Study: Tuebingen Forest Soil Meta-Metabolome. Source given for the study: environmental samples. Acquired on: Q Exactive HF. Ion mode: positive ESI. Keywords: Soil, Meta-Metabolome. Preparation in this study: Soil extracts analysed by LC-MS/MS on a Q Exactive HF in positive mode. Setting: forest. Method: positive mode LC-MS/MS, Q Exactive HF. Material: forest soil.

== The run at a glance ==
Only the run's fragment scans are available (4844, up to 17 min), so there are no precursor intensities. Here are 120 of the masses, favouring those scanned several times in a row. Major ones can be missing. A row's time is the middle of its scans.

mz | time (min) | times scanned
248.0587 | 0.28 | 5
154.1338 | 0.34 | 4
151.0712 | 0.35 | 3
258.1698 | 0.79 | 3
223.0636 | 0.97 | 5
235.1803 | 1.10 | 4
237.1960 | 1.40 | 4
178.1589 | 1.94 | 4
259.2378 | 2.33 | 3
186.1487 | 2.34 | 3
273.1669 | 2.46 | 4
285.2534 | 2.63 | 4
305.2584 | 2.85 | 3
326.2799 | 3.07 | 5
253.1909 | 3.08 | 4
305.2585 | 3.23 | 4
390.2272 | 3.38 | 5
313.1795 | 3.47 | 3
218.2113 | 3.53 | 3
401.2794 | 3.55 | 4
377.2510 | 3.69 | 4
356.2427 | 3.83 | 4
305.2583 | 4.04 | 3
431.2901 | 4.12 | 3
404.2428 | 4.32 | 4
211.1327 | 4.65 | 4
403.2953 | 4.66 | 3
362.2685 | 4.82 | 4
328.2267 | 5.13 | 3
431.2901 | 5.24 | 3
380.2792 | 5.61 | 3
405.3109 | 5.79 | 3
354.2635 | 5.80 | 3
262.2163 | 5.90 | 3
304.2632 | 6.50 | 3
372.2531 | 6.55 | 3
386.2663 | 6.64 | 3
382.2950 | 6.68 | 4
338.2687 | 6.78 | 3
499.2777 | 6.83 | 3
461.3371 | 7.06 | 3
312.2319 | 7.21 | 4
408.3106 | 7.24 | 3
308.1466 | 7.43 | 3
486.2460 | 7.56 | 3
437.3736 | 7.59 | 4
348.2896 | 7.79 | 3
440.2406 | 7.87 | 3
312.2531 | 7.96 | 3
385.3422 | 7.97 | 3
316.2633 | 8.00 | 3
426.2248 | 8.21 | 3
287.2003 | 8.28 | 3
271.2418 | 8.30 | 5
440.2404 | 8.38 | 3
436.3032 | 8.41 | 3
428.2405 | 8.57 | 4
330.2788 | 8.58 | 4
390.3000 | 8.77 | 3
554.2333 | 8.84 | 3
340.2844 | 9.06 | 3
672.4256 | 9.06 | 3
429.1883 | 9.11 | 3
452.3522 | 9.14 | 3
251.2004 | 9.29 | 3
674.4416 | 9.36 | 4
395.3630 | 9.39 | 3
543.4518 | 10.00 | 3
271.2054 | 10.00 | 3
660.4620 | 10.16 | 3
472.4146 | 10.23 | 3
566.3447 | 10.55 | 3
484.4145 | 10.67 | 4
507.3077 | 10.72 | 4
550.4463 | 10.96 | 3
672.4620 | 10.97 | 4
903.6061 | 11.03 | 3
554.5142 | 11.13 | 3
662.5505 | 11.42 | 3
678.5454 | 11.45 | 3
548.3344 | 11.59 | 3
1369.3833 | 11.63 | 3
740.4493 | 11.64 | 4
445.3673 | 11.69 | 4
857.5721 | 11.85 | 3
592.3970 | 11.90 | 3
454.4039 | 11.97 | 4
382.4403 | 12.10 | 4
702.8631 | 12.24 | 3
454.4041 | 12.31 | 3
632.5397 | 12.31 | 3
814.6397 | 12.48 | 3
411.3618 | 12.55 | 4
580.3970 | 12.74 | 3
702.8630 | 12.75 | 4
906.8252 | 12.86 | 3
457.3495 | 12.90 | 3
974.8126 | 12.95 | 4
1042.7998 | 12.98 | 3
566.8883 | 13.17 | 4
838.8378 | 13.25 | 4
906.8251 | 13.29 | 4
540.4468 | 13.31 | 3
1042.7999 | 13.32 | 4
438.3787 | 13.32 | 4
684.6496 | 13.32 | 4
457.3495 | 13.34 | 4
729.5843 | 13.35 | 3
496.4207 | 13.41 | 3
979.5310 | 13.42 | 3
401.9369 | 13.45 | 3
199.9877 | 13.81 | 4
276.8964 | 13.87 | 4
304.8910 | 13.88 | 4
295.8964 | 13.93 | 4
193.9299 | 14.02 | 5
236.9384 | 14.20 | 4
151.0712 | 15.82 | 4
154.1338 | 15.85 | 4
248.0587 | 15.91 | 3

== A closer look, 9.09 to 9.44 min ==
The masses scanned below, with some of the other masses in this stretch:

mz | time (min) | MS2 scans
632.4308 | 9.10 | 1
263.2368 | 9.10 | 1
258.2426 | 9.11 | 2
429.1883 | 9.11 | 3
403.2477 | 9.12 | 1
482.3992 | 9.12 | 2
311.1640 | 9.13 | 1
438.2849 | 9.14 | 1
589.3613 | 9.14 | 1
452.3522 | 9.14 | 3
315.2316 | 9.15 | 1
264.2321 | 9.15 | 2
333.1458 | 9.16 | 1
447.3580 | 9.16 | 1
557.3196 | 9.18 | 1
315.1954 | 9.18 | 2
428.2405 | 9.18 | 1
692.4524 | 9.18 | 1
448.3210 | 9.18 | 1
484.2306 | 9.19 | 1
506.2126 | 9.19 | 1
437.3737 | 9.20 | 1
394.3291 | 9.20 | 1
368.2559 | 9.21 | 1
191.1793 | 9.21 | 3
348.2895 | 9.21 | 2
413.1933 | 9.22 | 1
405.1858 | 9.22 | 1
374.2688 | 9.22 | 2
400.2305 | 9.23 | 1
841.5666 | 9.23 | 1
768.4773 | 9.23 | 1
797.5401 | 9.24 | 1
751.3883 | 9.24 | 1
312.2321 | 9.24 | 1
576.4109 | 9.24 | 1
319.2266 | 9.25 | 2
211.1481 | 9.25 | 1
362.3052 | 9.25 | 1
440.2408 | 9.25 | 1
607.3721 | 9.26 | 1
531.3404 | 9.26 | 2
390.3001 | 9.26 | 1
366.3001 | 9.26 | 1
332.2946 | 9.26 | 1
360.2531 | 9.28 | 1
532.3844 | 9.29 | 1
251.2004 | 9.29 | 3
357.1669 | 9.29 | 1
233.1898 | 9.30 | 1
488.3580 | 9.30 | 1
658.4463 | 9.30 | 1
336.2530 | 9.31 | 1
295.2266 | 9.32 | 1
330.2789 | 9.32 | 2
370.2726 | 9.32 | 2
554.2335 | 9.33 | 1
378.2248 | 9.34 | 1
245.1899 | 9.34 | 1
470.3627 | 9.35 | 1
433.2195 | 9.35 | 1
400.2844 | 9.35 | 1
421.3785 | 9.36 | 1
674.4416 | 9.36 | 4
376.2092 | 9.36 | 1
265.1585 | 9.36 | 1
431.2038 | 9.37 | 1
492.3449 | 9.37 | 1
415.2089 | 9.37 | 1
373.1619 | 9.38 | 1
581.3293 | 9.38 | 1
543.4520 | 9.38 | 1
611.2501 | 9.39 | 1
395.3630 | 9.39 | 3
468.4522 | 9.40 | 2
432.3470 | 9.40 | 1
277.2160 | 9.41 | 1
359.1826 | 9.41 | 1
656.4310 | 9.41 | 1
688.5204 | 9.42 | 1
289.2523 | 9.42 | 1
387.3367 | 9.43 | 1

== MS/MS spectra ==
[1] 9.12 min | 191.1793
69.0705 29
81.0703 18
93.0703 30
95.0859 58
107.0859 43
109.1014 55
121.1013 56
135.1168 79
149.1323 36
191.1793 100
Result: The ion is C14H23+. Confidence 1.00.
Annotated peaks: 69.0705 = C5H9+; 81.0703 = C6H9+; 93.0703 = C7H9+; 95.0859 = C7H11+; 107.0859 = C8H11+; 109.1014 = C8H13+; 149.1323 = C11H17+; 191.1793 = C14H23+ precursor

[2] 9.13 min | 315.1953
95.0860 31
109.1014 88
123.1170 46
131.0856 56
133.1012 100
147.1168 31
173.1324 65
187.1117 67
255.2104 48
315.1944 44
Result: The ion is C20H27O3+. Confidence 1.00. Class: Prenol lipids.
Annotated peaks: 95.0860 = C7H11+; 109.1014 = C8H13+; 187.1117 = C13H15O+; 315.1944 = C20H27O3+ precursor

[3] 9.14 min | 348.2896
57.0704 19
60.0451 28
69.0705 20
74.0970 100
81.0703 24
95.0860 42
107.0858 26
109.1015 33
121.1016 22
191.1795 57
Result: The ion is C22H38NO2+. Confidence 0.96.
Annotated peaks: 57.0704 = C4H9+; 60.0451 = C2H6NO+; 69.0705 = C5H9+; 74.0970 = C4H12N+; 81.0703 = C6H9+; 95.0860 = C7H11+; 107.0858 = C8H11+; 109.1015 = C8H13+; 191.1795 = C14H23+

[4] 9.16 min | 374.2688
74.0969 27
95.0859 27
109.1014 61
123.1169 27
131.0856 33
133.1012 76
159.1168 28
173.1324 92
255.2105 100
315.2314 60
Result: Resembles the [M+CH3CN+H]+ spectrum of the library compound (C=CC1(C)C=C2C(O)CC3C(C)(C(=O)O)CCCC3(C)C2CC1, m/z 360.2533); the precursor differs by +CH2. 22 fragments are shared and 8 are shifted. Likely C21H32O3, observed as [M+CH3CN+H]+. Treat the relationship as a lead only.
Annotated peaks: 95.0859 = C7H11+; 109.1014 = C8H13+; 255.2105 = C19H27+; 315.2314 = C21H31O2+

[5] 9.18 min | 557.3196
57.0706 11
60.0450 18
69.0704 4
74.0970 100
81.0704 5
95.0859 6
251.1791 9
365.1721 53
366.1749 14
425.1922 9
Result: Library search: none. No formula scored well. By mass alone: 95.0859 C7H11+, 81.0704 C6H9+.

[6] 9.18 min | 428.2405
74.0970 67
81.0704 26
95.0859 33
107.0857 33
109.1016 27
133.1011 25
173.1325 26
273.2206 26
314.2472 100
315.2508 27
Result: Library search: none. No formula scored well. By mass alone: 109.1016 C8H13+, 107.0857 C8H11+, 95.0859 C7H11+.

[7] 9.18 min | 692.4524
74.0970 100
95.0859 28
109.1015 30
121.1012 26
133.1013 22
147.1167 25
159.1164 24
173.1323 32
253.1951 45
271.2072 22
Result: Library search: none. No formula scored well. By mass alone: 109.1015 C8H13+, 95.0859 C7H11+.

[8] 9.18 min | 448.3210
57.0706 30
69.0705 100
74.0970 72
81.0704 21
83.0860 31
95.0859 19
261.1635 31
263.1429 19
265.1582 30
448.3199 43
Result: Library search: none. No formula scored well. By mass alone: 95.0859 C7H11+, 83.0860 C6H11+, 81.0704 C6H9+.

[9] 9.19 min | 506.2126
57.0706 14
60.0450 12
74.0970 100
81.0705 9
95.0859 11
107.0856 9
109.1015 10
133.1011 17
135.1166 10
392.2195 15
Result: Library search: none. No formula scored well. By mass alone: 109.1015 C8H13+, 107.0856 C8H11+, 95.0859 C7H11+.

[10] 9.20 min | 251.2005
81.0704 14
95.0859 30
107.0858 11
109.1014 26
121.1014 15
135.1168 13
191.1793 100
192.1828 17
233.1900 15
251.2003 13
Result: Likely formula C16H26O2 ([M+H]+, ion C16H27O2+). Confidence 0.97.
Annotated peaks: 81.0704 = C6H9+; 95.0859 = C7H11+; 107.0858 = C8H11+; 109.1014 = C8H13+; 191.1793 = C14H23+; 233.1900 = C16H25O+; 251.2003 = C16H27O2+ precursor
Structure candidates for C16H26O2 [M+H]+, most likely first: Sclareolide, CC1(C)CCCC2(C)C1CCC1(C)OC(=O)CC12 (38%); CC1CCC2C(C)(C)CCCC23CC(=O)OC13C (4%); CC1CC2C(C)(C)CCCC2(C)C2CC(=O)OC12 (4%); CC1CCCC2(C)C1CCC(C)C21CCC(=O)O1 (3%); other (51%)

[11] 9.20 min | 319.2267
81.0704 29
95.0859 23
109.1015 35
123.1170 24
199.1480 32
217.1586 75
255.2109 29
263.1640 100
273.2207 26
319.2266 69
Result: The ion is C20H31O3+. Confidence 1.00. Class: Prenol lipids.
Annotated peaks: 81.0704 = C6H9+; 95.0859 = C7H11+; 109.1015 = C8H13+; 199.1480 = C15H19+; 217.1586 = C15H21O+; 255.2109 = C19H27+; 263.1640 = C16H23O3+; 273.2207 = C19H29O+; 319.2266 = C20H31O3+ precursor

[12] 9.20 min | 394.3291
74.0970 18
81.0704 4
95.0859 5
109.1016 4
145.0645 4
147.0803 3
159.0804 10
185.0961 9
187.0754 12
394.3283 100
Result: The ion is C22H45NNaO3+. This ion alone may not settle the call. Confidence 0.93.
Annotated peaks: 74.0970 = C4H12N+; 81.0704 = C6H9+; 95.0859 = C7H11+; 109.1016 = C8H13+; 394.3283 = C22H45NNaO3+ precursor

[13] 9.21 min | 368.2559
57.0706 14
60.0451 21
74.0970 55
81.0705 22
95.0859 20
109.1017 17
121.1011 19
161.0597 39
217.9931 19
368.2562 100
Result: The ion is C22H35NNaO2+. Confidence 0.97. Class: Prenol lipids. This ion alone may not settle the call.
Annotated peaks: 57.0706 = C4H9+; 60.0451 = C2H6NO+; 74.0970 = C4H12N+; 81.0705 = C6H9+; 95.0859 = C7H11+; 109.1017 = C8H13+; 161.0597 = C10H9O2+; 368.2562 = C22H35NNaO2+ precursor

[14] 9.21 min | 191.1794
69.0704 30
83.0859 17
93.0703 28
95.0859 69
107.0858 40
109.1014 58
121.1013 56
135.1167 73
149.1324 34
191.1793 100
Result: The ion is C14H23+. Confidence 1.00.
Annotated peaks: 69.0704 = C5H9+; 83.0859 = C6H11+; 93.0703 = C7H9+; 95.0859 = C7H11+; 107.0858 = C8H11+; 109.1014 = C8H13+; 149.1324 = C11H17+; 191.1793 = C14H23+ precursor

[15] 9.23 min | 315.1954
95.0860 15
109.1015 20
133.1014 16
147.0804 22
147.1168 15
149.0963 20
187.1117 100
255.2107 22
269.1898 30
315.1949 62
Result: The ion is C20H27O3+. Confidence 1.00. Class: Prenol lipids.
Annotated peaks: 95.0860 = C7H11+; 109.1015 = C8H13+; 147.0804 = C10H11O+; 149.0963 = C10H13O+; 187.1117 = C13H15O+; 269.1898 = C19H25O+; 315.1949 = C20H27O3+ precursor

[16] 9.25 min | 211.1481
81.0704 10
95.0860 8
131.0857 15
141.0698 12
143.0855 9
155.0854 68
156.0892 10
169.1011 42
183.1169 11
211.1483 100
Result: The ion is C16H19+. Confidence 0.99.
Annotated peaks: 81.0704 = C6H9+; 95.0860 = C7H11+; 141.0698 = C11H9+; 143.0855 = C11H11+; 155.0854 = C12H11+; 169.1011 = C13H13+; 183.1169 = C14H15+; 211.1483 = C16H19+ precursor

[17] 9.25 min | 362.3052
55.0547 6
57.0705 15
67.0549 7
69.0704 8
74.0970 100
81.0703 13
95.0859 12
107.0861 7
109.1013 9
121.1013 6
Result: The ion is C23H40NO2+. Confidence 1.00.
Annotated peaks: 55.0547 = C4H7+; 57.0705 = C4H9+; 67.0549 = C5H7+; 69.0704 = C5H9+; 81.0703 = C6H9+; 95.0859 = C7H11+; 107.0861 = C8H11+; 109.1013 = C8H13+

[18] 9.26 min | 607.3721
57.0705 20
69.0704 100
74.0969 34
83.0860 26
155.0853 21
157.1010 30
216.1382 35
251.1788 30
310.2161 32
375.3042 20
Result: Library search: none. No formula scored well. By mass alone: 157.1010 C12H13+, 155.0853 C12H11+, 83.0860 C6H11+.

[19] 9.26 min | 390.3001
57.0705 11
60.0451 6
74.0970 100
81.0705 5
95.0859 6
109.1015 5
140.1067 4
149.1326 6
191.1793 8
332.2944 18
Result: The ion is C24H40NO3+. Confidence 0.99.
Annotated peaks: 57.0705 = C4H9+; 60.0451 = C2H6NO+; 74.0970 = C4H12N+; 81.0705 = C6H9+; 95.0859 = C7H11+; 109.1015 = C8H13+; 140.1067 = C8H14NO+; 149.1326 = C11H17+; 191.1793 = C14H23+; 332.2944 = C22H38NO+

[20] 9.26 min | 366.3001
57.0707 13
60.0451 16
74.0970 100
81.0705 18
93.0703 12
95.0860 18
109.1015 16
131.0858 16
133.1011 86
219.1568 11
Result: The ion is C22H40NO3+. Confidence 0.96.
Annotated peaks: 57.0707 = C4H9+; 81.0705 = C6H9+; 93.0703 = C7H9+; 95.0860 = C7H11+; 109.1015 = C8H13+

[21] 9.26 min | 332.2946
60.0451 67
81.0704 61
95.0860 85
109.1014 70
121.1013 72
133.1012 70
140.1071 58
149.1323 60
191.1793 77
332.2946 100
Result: The ion is C22H38NO+. Confidence 1.00.
Annotated peaks: 60.0451 = C2H6NO+; 81.0704 = C6H9+; 95.0860 = C7H11+; 109.1014 = C8H13+; 140.1071 = C8H14NO+; 149.1323 = C11H17+; 191.1793 = C14H23+; 332.2946 = C22H38NO+ precursor

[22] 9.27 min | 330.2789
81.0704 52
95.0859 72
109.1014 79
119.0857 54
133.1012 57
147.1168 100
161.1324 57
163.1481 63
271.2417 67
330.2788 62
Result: The ion is C22H36NO+. Confidence 0.97. Class: Prenol lipids.
Annotated peaks: 81.0704 = C6H9+; 95.0859 = C7H11+; 109.1014 = C8H13+; 119.0857 = C9H11+; 161.1324 = C12H17+; 163.1481 = C12H19+; 271.2417 = C20H31+; 330.2788 = C22H36NO+ precursor

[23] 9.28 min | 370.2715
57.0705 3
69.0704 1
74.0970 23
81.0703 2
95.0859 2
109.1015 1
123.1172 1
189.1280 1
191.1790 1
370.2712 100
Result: The ion is C22H37NNaO2+. This ion alone may not settle the call. Confidence 0.94.
Annotated peaks: 57.0705 = C4H9+; 69.0704 = C5H9+; 74.0970 = C4H12N+; 81.0703 = C6H9+; 95.0859 = C7H11+; 109.1015 = C8H13+; 189.1280 = C13H17O+; 191.1790 = C14H23+; 370.2712 = C22H37NNaO2+ precursor

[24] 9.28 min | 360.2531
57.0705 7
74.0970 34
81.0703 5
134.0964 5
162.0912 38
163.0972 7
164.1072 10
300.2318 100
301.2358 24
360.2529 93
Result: Likely formula C22H33NO3 ([M+H]+, ion C22H34NO3+). Confidence 0.83.
Annotated peaks: 57.0705 = C4H9+; 74.0970 = C4H12N+; 81.0703 = C6H9+; 134.0964 = C9H12N+; 162.0912 = C10H12NO+; 164.1072 = C10H14NO+; 300.2318 = C20H30NO+; 360.2529 = C22H34NO3+ precursor

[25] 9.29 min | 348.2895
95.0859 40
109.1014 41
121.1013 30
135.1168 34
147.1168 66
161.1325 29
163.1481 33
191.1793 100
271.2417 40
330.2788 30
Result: The ion is C22H38NO2+. Confidence 0.96.
Annotated peaks: 95.0859 = C7H11+; 109.1014 = C8H13+; 161.1325 = C12H17+; 163.1481 = C12H19+; 191.1793 = C14H23+; 271.2417 = C20H31+; 330.2788 = C22H36NO+

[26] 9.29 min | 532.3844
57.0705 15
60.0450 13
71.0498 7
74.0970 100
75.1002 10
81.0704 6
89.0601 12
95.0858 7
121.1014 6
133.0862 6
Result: Tentative composition C28H54NO8+. Confidence 0.76.
Annotated peaks: 57.0705 = C4H9+; 71.0498 = C4H7O+; 81.0704 = C6H9+; 95.0858 = C7H11+

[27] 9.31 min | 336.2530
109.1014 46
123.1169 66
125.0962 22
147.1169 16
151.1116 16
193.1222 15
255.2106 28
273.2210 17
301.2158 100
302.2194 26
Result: The ion is C20H34NO3+. Confidence 1.00.
Annotated peaks: 109.1014 = C8H13+; 125.0962 = C8H13O+; 151.1116 = C10H15O+; 193.1222 = C12H17O2+; 255.2106 = C19H27+; 273.2210 = C19H29O+; 301.2158 = C20H29O2+

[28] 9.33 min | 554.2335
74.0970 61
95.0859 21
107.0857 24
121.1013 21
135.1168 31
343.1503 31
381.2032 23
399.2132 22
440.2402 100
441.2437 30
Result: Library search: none. No formula scored well. By mass alone: 107.0857 C8H11+, 95.0859 C7H11+.

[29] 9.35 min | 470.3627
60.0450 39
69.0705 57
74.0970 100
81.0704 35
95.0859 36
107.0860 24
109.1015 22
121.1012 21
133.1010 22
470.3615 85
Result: The ion is C30H48NO3+. Confidence 0.99.
Annotated peaks: 60.0450 = C2H6NO+; 69.0705 = C5H9+; 74.0970 = C4H12N+; 81.0704 = C6H9+; 95.0859 = C7H11+; 107.0860 = C8H11+; 109.1015 = C8H13+; 470.3615 = C30H48NO3+ precursor

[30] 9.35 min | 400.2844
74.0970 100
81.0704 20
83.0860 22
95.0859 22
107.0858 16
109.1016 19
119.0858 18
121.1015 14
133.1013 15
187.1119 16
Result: Tentative composition C25H38NO3+. Confidence 0.63.
Annotated peaks: 74.0970 = C4H12N+; 81.0704 = C6H9+; 83.0860 = C6H11+; 95.0859 = C7H11+; 107.0858 = C8H11+; 109.1016 = C8H13+; 119.0858 = C9H11+; 187.1119 = C13H15O+

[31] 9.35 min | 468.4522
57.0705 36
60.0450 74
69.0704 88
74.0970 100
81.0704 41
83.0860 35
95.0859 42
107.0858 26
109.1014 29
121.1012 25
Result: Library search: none. No formula scored well. By mass alone: 109.1014 C8H13+, 107.0858 C8H11+, 95.0859 C7H11+, 83.0860 C6H11+, 81.0704 C6H9+.

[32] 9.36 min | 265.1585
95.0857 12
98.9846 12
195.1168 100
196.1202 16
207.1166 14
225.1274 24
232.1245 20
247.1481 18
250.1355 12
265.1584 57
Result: The ion is C19H21O+. Confidence 0.99.
Annotated peaks: 95.0857 = C7H11+; 195.1168 = C15H15+; 207.1166 = C16H15+; 225.1274 = C16H17O+; 232.1245 = C18H16+•; 247.1481 = C19H19+; 250.1355 = C18H18O+•; 265.1584 = C19H21O+ precursor

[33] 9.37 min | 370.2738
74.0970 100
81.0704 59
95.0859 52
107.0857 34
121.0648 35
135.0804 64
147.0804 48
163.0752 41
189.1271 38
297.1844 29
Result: The ion is C24H36NO2+. Confidence 0.98.
Annotated peaks: 74.0970 = C4H12N+; 81.0704 = C6H9+; 95.0859 = C7H11+; 107.0857 = C8H11+; 121.0648 = C8H9O+; 135.0804 = C9H11O+; 147.0804 = C10H11O+; 163.0752 = C10H11O2+; 189.1271 = C13H17O+; 297.1844 = C20H25O2+

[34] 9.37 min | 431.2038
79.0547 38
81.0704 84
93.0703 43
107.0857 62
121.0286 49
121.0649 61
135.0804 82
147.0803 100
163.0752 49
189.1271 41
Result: Likely formula C22H32O7 ([M+Na]+, ion C22H32NaO7+). Confidence 0.93.
Annotated peaks: 79.0547 = C6H7+; 81.0704 = C6H9+; 93.0703 = C7H9+; 107.0857 = C8H11+; 121.0286 = C7H5O2+; 121.0649 = C8H9O+; 135.0804 = C9H11O+; 147.0803 = C10H11O+; 163.0752 = C10H11O2+; 189.1271 = C13H17O+

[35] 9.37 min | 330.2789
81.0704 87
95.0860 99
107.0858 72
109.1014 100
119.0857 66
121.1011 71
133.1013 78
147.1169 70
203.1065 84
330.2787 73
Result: The ion is C22H36NO+. Confidence 0.97.
Annotated peaks: 81.0704 = C6H9+; 95.0860 = C7H11+; 107.0858 = C8H11+; 109.1014 = C8H13+; 119.0857 = C9H11+; 330.2787 = C22H36NO+ precursor

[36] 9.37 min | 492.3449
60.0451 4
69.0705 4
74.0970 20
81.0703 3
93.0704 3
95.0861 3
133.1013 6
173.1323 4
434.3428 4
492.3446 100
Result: The ion is C30H47NNaO3+. This ion alone may not settle the call. Confidence 0.97.
Annotated peaks: 60.0451 = C2H6NO+; 69.0705 = C5H9+; 74.0970 = C4H12N+; 81.0703 = C6H9+; 93.0704 = C7H9+; 95.0861 = C7H11+; 434.3428 = C30H44NO+; 492.3446 = C30H47NNaO3+ precursor

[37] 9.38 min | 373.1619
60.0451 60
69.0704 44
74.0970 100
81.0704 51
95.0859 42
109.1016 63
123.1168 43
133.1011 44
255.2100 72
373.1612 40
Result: Tentative composition C19H26NaO6+. Confidence 0.50.
Annotated peaks: 69.0704 = C5H9+; 81.0704 = C6H9+; 95.0859 = C7H11+; 109.1016 = C8H13+; 373.1612 = C19H26NaO6+ precursor

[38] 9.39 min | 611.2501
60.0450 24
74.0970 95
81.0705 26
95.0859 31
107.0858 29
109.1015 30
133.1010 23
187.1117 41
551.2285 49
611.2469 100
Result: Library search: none. No formula scored well. By mass alone: 109.1015 C8H13+, 107.0858 C8H11+, 95.0859 C7H11+.

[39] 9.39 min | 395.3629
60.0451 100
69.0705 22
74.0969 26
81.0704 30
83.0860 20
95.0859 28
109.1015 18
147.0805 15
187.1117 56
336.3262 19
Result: Tentative composition C24H47N2O2+. This ion alone may not settle the call. Confidence 0.77.
Annotated peaks: 60.0451 = C2H6NO+; 69.0705 = C5H9+; 74.0969 = C4H12N+; 81.0704 = C6H9+; 83.0860 = C6H11+; 95.0859 = C7H11+; 109.1015 = C8H13+; 147.0805 = C10H11O+; 187.1117 = C13H15O+; 336.3262 = C22H42NO+

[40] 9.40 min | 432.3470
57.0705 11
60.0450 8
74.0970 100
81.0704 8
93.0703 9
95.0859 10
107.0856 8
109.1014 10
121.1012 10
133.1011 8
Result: Tentative composition C27H46NO3+. Confidence 0.79.
Annotated peaks: 57.0705 = C4H9+; 60.0450 = C2H6NO+; 74.0970 = C4H12N+; 81.0704 = C6H9+; 93.0703 = C7H9+; 95.0859 = C7H11+; 107.0856 = C8H11+; 109.1014 = C8H13+

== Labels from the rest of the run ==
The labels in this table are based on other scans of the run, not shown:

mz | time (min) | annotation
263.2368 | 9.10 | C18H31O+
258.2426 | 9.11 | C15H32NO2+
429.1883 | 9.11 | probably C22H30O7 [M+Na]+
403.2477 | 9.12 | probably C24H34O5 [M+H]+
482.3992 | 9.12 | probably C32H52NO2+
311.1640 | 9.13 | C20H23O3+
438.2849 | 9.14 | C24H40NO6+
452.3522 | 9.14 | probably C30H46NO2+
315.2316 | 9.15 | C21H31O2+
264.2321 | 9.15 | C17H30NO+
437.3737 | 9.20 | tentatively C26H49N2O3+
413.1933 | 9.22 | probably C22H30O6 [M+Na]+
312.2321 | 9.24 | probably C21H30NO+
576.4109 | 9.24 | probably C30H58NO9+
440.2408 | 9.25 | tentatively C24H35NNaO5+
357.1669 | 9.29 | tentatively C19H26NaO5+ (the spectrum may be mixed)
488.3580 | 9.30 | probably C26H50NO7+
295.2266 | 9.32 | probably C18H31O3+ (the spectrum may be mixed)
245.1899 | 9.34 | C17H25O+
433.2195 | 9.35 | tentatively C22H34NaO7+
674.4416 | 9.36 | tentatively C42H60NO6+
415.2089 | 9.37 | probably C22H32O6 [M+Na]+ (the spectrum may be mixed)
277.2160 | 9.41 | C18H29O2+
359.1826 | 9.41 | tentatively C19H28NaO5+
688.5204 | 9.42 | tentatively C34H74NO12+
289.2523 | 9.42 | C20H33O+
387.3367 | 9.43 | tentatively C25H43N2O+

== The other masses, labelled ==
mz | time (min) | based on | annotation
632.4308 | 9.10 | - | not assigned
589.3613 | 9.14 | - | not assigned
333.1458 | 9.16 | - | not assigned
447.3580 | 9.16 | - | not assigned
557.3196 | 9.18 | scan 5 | not assigned
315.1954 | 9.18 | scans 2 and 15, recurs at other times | C20H27O3+ (perhaps background, or a peak's tail)
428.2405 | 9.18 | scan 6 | not assigned
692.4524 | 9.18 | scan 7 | not assigned
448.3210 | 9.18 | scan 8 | not assigned
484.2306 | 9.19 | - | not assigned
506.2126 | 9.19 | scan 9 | not assigned
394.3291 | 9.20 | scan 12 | probably C22H45NNaO3+
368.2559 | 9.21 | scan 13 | probably C22H35NNaO2+
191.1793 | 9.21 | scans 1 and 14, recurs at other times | C14H23+ (perhaps background, or a peak's tail)
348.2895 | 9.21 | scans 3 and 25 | C22H38NO2+
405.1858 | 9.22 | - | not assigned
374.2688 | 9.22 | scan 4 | probably C21H32O3 [M+CH3CN+H]+
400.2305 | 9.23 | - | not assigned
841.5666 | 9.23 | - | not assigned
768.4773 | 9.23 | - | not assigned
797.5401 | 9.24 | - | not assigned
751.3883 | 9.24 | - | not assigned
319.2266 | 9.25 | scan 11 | C20H31O3+
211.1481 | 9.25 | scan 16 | C16H19+
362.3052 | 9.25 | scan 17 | C23H40NO2+
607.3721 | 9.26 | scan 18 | not assigned
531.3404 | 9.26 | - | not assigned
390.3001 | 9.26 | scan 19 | C24H40NO3+
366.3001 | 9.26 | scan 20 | C22H40NO3+
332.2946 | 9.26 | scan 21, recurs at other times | C22H38NO+ (perhaps background, or a peak's tail)
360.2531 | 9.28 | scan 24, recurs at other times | probably C22H33NO3 [M+H]+ (perhaps background, or a peak's tail)
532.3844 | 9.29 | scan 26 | tentatively C28H54NO8+
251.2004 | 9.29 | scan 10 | probably C16H26O2 [M+H]+
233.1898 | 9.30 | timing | probably [M+H-H2O]+ of the molecule that gives 251.2004 (C16H26O2)
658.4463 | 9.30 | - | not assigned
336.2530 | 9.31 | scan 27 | C20H34NO3+
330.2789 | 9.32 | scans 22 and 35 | C22H36NO+
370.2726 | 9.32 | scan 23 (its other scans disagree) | probably C22H37NNaO2+
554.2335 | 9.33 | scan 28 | not assigned
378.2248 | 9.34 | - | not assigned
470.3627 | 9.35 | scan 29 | C30H48NO3+
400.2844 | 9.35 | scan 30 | tentatively C25H38NO3+
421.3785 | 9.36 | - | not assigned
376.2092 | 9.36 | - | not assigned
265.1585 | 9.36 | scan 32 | C19H21O+
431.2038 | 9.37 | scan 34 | probably C22H32O7 [M+Na]+
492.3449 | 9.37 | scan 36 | probably C30H47NNaO3+
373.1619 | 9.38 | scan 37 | tentatively C19H26NaO6+
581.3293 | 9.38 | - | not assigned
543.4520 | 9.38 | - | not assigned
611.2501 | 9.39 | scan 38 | not assigned
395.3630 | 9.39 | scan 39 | tentatively C24H47N2O2+
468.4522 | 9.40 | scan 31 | not assigned
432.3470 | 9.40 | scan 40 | tentatively C27H46NO3+
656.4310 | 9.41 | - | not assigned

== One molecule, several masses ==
- At 9.29 min, 2 masses probably come from one molecule, C16H26O2: 251.2004 [M+H]+ and 233.1898 [M+H-H2O]+.